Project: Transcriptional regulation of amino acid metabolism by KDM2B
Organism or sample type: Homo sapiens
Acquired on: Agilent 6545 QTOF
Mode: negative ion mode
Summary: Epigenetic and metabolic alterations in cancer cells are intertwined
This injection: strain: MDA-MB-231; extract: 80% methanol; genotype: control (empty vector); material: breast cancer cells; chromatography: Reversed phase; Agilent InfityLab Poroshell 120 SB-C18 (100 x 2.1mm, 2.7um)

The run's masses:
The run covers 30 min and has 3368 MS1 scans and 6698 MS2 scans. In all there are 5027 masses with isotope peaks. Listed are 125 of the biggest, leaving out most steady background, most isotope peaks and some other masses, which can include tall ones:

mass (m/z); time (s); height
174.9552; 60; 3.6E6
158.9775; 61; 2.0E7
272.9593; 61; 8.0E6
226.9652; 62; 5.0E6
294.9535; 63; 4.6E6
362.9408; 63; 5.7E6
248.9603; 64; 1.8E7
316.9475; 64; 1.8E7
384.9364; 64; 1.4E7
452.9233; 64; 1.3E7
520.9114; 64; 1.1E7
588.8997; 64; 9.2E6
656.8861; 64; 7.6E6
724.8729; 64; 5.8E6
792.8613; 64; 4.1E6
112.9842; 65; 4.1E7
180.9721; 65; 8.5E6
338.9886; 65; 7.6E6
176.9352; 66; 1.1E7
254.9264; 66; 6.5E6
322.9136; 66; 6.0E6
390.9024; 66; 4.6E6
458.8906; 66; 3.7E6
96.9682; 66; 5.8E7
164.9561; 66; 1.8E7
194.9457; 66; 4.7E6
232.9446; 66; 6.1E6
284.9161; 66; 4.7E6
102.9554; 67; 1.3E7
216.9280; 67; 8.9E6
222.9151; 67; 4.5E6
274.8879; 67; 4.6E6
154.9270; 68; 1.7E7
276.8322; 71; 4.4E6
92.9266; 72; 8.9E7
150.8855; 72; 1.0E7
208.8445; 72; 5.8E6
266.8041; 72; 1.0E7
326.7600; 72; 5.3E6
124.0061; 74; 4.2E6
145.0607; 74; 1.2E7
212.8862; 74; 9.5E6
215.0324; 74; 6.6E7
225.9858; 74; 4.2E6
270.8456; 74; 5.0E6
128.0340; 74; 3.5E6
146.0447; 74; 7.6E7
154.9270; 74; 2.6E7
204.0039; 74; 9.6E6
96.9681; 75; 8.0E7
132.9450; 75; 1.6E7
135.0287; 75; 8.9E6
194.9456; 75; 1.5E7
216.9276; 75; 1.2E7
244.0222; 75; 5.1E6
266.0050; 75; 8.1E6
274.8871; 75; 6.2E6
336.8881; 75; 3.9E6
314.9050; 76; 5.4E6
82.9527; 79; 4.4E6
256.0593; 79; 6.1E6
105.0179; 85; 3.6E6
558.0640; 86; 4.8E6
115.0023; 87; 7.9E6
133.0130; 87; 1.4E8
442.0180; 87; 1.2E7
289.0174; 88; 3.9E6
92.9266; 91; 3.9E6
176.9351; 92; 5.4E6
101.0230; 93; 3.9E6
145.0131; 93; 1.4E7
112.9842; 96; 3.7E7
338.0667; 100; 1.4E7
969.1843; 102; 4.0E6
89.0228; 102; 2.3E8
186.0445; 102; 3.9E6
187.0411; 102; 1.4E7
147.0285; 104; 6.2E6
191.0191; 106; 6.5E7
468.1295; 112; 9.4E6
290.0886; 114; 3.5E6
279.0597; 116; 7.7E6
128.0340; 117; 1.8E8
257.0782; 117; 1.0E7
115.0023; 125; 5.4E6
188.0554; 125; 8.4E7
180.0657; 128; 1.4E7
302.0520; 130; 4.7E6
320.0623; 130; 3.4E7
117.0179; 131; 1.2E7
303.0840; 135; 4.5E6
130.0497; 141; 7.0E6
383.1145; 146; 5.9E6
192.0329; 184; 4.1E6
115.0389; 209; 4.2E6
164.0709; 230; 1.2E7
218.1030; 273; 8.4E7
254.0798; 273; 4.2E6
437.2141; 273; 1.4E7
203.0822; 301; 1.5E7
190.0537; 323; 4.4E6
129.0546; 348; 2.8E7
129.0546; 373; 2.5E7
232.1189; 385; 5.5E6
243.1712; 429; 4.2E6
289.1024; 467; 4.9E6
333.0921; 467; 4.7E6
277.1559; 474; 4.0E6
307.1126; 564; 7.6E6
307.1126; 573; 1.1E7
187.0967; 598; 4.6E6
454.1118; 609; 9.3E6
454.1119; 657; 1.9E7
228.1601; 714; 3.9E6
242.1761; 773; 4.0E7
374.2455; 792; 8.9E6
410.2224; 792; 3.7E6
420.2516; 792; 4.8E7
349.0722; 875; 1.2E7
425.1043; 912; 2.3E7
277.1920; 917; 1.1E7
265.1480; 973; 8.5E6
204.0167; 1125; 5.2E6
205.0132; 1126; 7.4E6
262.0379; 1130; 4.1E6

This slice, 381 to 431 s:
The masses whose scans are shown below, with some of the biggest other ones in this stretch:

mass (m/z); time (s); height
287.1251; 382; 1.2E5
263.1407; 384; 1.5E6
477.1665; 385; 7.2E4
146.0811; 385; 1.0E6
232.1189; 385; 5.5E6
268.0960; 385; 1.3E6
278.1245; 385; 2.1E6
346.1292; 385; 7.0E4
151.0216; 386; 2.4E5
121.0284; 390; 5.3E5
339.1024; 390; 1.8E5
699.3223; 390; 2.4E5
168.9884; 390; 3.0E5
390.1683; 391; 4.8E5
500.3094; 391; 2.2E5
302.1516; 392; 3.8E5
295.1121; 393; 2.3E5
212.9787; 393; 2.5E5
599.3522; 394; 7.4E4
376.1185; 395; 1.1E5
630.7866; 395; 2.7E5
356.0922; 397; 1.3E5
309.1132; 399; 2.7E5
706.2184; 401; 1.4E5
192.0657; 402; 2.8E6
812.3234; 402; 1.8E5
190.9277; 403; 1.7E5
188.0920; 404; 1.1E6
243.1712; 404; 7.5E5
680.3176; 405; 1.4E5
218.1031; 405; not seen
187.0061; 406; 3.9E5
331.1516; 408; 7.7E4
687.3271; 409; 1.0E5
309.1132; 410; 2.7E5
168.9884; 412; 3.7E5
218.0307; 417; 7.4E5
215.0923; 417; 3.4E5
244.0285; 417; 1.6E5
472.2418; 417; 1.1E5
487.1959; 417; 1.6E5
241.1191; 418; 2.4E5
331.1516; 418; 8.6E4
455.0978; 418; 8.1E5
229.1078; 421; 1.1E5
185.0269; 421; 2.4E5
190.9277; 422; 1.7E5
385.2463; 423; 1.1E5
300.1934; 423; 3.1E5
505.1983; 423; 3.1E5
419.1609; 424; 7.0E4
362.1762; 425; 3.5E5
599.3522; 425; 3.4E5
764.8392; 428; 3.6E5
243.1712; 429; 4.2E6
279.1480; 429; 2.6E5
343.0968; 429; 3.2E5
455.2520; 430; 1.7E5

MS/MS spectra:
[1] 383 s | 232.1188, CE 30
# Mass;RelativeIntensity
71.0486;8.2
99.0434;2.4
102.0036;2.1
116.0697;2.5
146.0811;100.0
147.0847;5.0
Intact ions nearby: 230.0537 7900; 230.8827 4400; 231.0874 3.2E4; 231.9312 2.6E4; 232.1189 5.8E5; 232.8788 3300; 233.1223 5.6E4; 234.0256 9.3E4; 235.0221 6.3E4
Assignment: Likely formula C10H19NO5 ([M-H]-, ion C10H18NO5-).
Assigned peaks: 146.0811 C6H12NO3- (loss of C4H6O2) | 71.0486 C4H7O-
Possible structures for C10H19NO5 [M-H]- (probability): Methyl pantothenate, COC(=O)CCNC(=O)C(O)C(C)(C)CO, p=45% | CC(CNC(=O)C(O)C(C)(C)CO)C(=O)O, p=5% | Hopantenic acid, CC(C)(CO)C(O)C(=O)NCCCC(=O)O, p=4% | none of these, p=46%

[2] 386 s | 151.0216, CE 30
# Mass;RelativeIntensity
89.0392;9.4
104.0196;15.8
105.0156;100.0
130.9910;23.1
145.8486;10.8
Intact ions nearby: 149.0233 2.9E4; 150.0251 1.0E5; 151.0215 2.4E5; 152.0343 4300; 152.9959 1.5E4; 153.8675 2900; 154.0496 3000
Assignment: Mass differences fit CH2O2 to 105.0156.

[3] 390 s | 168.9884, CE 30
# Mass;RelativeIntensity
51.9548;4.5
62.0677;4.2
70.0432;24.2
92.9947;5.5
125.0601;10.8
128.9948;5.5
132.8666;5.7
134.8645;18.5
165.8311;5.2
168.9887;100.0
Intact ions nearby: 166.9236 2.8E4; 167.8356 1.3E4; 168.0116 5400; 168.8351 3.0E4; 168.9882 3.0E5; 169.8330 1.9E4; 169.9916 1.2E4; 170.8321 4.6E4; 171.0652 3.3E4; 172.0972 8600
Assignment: Likely inorganic or metal-containing ion. A better scan would help confirm this.

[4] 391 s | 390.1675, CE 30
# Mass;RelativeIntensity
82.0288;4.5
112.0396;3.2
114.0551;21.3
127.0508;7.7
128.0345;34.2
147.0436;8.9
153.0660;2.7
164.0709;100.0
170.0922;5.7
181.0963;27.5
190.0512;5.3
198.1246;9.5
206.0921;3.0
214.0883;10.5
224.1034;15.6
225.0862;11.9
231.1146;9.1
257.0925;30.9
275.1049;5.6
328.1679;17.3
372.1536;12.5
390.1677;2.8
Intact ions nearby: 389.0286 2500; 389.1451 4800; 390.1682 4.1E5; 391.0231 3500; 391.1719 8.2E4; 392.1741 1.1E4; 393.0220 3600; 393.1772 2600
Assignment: Likely Pro-Glu-Phe, O=C(O)CCC(NC(=O)C1CCCN1)C(=O)NC(Cc1ccccc1)C(=O)O or a close isomer (C19H25N3O6, [M-H]-).
Assigned peaks: 390.1677 C19H24N3O6- (precursor) | 372.1536 C19H22N3O5- (loss of H2O) | 257.0925 C17H11N3-• | 225.0862 C10H13N2O4- | 224.1034 C12H16O4-• | 181.0963 C9H13N2O2- | 170.0922 C7H12N3O2- | 164.0709 C9H10NO2- | 147.0436 C9H7O2- | 128.0345 C5H6NO3- | 127.0508 C5H7N2O2- | 114.0551 C5H8NO2- | 82.0288 C4H4NO-

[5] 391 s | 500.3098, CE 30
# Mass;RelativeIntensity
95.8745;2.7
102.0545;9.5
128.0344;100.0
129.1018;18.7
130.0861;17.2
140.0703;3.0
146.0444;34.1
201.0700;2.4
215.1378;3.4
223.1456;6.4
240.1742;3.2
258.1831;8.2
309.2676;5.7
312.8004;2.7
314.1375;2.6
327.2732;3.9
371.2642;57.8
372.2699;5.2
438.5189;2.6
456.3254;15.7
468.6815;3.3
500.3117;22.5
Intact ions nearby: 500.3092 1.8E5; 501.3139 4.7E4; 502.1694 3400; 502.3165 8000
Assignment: Best ion formula, uncertain: C23H42N5O7-.
Assigned peaks: 258.1831 C17H24NO- | 146.0444 C5H8NO4- | 130.0861 C6H12NO2- | 129.1018 C6H13N2O- | 128.0344 C5H6NO3- | 102.0545 C4H8NO2-

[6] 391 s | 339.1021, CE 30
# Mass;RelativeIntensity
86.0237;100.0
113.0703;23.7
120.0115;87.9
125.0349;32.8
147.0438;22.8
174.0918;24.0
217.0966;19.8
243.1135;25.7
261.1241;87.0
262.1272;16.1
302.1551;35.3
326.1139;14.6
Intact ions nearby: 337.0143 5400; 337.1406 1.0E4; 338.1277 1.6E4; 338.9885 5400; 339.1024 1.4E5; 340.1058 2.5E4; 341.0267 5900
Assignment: Likely formula C15H20N2O5S ([M-H]-, ion C15H19N2O5S-).
Assigned peaks: 217.0966 C12H13N2O2- | 174.0918 C11H12NO- | 147.0438 C9H7O2- | 125.0349 C5H5N2O2- | 120.0115 C3H6NO2S- | 113.0703 C5H9N2O- | 86.0237 C3H4NO2-
Possible structures for C15H20N2O5S [M-H]- (probability): CC(NC(Cc1ccccc1)C(=O)O)C(=O)NC(CS)C(=O)O (in silico), p=16% | none of these, p=84%

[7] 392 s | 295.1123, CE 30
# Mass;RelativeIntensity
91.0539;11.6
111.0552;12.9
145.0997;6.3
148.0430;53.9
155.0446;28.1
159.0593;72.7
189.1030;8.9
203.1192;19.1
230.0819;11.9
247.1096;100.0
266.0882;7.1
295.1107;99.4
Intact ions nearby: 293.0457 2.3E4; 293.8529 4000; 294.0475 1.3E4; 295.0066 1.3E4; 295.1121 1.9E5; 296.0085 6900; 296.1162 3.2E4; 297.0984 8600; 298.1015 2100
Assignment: Ion formula C14H19N2O3S-; adduct and structure open.

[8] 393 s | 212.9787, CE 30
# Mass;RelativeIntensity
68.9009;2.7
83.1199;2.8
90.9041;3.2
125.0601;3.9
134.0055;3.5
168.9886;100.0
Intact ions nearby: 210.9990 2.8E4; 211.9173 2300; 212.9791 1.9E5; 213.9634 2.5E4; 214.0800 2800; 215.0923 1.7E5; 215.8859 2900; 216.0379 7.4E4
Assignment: [M-H]- of C4HF7O2; best candidate, uncertain: PFBA, O=C(O)C(F)(F)C(F)(F)C(F)(F)F.
Assigned peaks: 168.9886 C3F7- (loss of CO2)
Possible structures for C4HF7O2 [M-H]- (probability): PFBA, O=C(O)C(F)(F)C(F)(F)C(F)(F)F, p=64% | 2,3,3,3-tetrafluoro-2-(trifluoromethyl)propanoic acid, O=C(O)C(F)(C(F)(F)F)C(F)(F)F, p=4% | none of these, p=32%

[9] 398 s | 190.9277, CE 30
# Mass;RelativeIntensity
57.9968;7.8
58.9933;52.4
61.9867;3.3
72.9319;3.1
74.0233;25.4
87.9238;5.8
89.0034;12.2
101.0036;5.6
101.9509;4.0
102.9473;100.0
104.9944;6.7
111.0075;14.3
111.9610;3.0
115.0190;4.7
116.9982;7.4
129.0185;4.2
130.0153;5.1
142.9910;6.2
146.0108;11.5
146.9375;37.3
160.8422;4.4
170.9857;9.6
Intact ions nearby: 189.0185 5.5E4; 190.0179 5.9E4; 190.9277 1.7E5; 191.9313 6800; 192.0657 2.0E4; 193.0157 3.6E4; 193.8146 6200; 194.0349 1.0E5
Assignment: Likely inorganic or metal-containing ion.

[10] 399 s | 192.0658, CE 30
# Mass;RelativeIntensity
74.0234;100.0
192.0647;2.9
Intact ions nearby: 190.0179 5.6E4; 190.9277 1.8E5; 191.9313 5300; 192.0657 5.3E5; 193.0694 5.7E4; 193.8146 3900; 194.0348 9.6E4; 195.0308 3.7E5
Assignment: Likely formula C10H11NO3 ([M-H]-, ion C10H10NO3-).
Assigned peaks: 192.0647 C10H10NO3- (precursor) | 74.0234 C2H4NO2-
Possible structures for C10H11NO3 [M-H]- (probability): Phenylacetylglycine, O=C(O)CNC(=O)Cc1ccccc1, p=23% | none of these, p=77%

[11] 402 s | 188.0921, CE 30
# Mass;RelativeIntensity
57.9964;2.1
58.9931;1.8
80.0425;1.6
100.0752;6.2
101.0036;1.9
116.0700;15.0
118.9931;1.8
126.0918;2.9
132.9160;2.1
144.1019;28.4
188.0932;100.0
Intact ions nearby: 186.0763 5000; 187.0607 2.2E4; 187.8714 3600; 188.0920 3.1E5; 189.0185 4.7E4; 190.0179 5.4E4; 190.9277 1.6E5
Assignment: Mass differences fit CO2 to 144.1019. Formula candidates: C8H14NO4-, score 0.49. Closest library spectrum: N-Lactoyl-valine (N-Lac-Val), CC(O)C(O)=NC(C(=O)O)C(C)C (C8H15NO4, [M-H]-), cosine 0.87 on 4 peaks; too weak to name it.

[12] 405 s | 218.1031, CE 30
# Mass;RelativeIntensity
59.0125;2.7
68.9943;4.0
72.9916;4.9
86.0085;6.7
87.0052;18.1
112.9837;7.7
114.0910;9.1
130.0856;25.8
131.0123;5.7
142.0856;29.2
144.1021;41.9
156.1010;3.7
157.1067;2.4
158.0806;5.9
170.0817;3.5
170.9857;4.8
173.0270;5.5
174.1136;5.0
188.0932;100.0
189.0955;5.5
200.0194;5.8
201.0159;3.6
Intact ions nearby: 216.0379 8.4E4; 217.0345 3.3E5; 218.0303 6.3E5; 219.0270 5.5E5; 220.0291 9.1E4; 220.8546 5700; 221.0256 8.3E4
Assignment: Likely formula C9H17NO5 ([M-H]-, ion C9H16NO5-).

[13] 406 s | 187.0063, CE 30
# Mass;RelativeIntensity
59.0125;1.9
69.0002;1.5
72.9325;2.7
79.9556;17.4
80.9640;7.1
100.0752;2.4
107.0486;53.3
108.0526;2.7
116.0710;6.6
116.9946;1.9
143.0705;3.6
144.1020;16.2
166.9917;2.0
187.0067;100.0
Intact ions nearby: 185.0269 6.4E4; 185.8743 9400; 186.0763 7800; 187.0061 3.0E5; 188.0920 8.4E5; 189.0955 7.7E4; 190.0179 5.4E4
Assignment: [M-H]- of C7H8O4S; best candidate, uncertain: p-Cresol sulfate, Cc1ccc(OS(=O)(=O)O)cc1. A better scan would help confirm this.
Assigned peaks: 187.0067 C7H7O4S- (precursor) | 107.0486 C7H7O- (loss of SO3) | 80.9640 HO3S-
Possible structures for C7H8O4S [M-H]- (probability): p-Cresol sulfate, Cc1ccc(OS(=O)(=O)O)cc1, p=65% | o-cresol sulfate, Cc1ccccc1OS(=O)(=O)O, p=4% | none of these, p=31%

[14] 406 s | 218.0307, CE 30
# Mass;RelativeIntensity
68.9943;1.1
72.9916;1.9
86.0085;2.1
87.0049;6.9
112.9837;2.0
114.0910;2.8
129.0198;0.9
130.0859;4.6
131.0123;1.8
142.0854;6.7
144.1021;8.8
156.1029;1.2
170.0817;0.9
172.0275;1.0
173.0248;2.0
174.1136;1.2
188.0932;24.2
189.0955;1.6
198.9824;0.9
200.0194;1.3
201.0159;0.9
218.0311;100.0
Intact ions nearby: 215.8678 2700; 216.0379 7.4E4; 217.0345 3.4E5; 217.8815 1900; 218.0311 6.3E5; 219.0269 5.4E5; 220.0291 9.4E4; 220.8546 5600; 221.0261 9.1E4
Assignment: Unassigned.

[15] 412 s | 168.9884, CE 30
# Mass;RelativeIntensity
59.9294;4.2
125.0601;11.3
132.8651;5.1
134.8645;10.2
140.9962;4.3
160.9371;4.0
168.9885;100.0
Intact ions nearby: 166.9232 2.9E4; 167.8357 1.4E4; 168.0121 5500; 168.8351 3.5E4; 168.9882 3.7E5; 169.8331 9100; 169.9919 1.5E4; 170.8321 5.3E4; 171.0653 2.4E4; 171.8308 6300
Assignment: Likely inorganic or metal-containing ion. A better scan would help confirm this.

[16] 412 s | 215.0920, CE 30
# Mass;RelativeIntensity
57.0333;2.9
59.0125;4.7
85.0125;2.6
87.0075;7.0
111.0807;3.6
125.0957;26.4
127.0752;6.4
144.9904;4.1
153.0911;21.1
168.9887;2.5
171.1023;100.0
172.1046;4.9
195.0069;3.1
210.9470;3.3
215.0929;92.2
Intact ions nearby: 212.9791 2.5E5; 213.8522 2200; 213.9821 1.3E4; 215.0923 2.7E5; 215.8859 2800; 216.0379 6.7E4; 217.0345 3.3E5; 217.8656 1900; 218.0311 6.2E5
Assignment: Unknown.

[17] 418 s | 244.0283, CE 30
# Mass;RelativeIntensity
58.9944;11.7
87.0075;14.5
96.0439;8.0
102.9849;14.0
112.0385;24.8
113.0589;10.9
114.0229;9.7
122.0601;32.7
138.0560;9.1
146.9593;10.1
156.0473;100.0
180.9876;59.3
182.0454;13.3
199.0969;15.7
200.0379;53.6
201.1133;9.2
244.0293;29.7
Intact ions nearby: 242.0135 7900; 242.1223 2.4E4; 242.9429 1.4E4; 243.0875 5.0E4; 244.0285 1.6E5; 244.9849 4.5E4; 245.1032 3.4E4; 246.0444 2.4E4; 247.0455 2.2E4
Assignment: Best ion formula, uncertain: C9H10NO5S-.
Assigned peaks: 156.0473 C7H10NOS- (loss of C2O4) | 122.0601 C7H8NO- | 113.0589 C6H9O2- | 112.0385 C5H6NO2- | 102.9849 C3H3O2S- | 96.0439 C5H6NO- | 87.0075 C3H3O3-

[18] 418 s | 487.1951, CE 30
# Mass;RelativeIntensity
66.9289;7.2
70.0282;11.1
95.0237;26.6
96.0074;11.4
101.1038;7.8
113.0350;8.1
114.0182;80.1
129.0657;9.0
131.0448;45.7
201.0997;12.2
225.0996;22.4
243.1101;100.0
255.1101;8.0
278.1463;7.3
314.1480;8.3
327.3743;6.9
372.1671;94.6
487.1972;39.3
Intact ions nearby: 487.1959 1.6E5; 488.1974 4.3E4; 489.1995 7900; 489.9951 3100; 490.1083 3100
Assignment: Unknown.

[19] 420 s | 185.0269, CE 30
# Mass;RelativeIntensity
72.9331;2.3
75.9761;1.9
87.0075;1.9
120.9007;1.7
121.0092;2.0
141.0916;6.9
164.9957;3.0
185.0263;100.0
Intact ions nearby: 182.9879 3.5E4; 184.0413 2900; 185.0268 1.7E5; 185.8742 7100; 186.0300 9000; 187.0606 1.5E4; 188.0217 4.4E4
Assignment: Mass differences fit CH2O2 + H2O to 121.0092.

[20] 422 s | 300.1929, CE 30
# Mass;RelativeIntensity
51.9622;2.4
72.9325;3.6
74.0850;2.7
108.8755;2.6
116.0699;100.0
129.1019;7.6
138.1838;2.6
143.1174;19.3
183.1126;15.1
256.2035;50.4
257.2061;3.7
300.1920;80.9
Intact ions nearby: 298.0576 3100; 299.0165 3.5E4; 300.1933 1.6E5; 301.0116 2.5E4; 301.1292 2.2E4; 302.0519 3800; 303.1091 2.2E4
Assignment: Unknown.

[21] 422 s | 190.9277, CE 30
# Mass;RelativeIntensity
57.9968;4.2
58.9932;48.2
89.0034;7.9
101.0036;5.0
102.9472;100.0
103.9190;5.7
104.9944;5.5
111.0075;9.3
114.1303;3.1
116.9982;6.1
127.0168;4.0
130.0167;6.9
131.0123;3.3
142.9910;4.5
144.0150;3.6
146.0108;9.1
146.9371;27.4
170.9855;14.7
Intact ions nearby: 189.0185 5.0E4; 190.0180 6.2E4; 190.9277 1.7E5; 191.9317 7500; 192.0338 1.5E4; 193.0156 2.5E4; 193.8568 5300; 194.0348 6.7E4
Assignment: Likely inorganic or metal-containing ion.

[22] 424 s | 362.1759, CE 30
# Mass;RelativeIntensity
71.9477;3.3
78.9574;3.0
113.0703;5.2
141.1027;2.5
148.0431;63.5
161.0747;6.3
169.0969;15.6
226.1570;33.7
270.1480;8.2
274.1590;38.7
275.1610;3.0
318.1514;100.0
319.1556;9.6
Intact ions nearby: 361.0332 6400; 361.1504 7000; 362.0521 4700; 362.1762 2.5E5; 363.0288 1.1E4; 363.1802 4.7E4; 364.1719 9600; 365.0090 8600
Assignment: Likely formula C15H29N3O5S ([M-H]-, ion C15H28N3O5S-).

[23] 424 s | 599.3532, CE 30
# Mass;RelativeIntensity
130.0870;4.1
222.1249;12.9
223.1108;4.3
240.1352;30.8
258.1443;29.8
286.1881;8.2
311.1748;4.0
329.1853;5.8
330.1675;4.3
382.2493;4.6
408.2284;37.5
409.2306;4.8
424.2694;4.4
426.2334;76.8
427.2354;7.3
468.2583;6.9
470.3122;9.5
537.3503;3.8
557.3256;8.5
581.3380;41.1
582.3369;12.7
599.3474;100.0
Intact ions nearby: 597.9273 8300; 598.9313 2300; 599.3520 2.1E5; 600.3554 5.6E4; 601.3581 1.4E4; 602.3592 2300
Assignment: Best ion formula, uncertain: C26H47N8O8-.
Assigned peaks: 599.3474 C26H47N8O8- (precursor) | 581.3380 C26H45N8O7- (loss of H2O) | 557.3256 C25H45N6O8- (loss of CH2N2) | 468.2583 C25H34N5O4- | 424.2694 C24H34N5O2- | 330.1675 C19H24NO4- | 329.1853 C19H25N2O3- | 311.1748 C19H23N2O2- | 223.1108 C16H15O- | 222.1249 C13H18O3-• | 130.0870 C6H12NO2-

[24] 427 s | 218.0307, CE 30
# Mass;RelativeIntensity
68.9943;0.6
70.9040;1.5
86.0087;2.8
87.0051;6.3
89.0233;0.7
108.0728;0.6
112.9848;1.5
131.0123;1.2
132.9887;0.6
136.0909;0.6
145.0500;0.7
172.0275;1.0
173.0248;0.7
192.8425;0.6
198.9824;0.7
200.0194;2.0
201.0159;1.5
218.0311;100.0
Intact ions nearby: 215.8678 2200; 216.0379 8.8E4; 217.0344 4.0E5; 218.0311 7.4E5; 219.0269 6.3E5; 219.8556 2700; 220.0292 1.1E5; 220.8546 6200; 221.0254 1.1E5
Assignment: Mass differences fit H2O to 200.0194.

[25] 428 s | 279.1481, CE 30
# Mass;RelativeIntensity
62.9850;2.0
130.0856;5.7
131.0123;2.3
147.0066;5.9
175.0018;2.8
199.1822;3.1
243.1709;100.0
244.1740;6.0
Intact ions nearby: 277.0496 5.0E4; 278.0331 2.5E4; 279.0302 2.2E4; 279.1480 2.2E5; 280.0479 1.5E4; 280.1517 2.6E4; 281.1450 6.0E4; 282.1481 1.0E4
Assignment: Best ion formula, uncertain: C12H24ClN2O3-. This ion alone may not settle the call.

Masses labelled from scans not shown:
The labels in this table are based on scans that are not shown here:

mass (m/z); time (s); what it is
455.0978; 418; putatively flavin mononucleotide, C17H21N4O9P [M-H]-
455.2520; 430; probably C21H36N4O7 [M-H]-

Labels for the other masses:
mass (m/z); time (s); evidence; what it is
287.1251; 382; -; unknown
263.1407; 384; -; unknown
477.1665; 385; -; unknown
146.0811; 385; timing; probably an in-source fragment of the molecule that gives 232.1189 (C10H19NO5)
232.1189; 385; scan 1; probably C10H19NO5 [M-H]-
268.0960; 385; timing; probably [M+Cl]- of the molecule that gives 232.1189 (C10H19NO5)
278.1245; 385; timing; probably [M+HCOO]- of the molecule that gives 232.1189 (C10H19NO5)
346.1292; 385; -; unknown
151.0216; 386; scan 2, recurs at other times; unknown (perhaps background, or a peak's tail)
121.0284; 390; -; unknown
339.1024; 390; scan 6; probably C15H20N2O5S [M-H]-
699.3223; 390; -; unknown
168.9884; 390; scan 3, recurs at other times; probably an inorganic or metal-containing ion (perhaps background, or a peak's tail)
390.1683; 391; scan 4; likely Pro-Glu-Phe or an isomer, C19H25N3O6 [M-H]-
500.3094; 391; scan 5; tentatively C23H42N5O7-
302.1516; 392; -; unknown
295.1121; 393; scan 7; probably C14H19N2O3S-
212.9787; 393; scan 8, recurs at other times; tentatively PFBA, C4HF7O2 [M-H]-, usually a lab contaminant (perhaps background, or a peak's tail)
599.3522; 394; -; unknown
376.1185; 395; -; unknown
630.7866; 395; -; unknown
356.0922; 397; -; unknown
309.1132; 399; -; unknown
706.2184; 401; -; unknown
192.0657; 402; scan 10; probably C10H11NO3 [M-H]-
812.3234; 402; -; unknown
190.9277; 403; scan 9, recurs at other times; probably an inorganic or metal-containing ion (perhaps background, or a peak's tail)
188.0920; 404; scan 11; unknown
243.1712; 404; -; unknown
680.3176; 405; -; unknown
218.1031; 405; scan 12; probably C9H17NO5 [M-H]- (not in the survey scan, so doubtful)
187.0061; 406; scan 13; tentatively p-Cresol sulfate, C7H8O4S [M-H]-
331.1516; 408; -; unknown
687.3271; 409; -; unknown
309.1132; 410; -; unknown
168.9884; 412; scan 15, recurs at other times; probably an inorganic or metal-containing ion (perhaps background, or a peak's tail)
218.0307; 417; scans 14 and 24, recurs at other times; unknown (perhaps background, or a peak's tail)
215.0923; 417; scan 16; unknown
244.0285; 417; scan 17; tentatively C9H10NO5S-
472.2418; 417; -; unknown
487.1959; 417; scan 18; unknown
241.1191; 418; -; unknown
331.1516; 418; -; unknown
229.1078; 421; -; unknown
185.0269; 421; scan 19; unknown
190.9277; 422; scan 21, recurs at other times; probably an inorganic or metal-containing ion (perhaps background, or a peak's tail)
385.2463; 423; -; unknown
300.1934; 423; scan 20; unknown
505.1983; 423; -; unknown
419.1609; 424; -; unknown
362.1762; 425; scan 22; probably C15H29N3O5S [M-H]-
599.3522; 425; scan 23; tentatively C26H47N8O8-
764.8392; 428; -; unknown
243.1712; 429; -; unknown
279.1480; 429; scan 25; tentatively C12H24ClN2O3-
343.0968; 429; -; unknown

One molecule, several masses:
- At 385 s, 4 masses probably come from one molecule, C10H19NO5: 232.1189 [M-H]-, 278.1245 [M+HCOO]-, 268.0960 [M+Cl]- and 146.0811 fragment.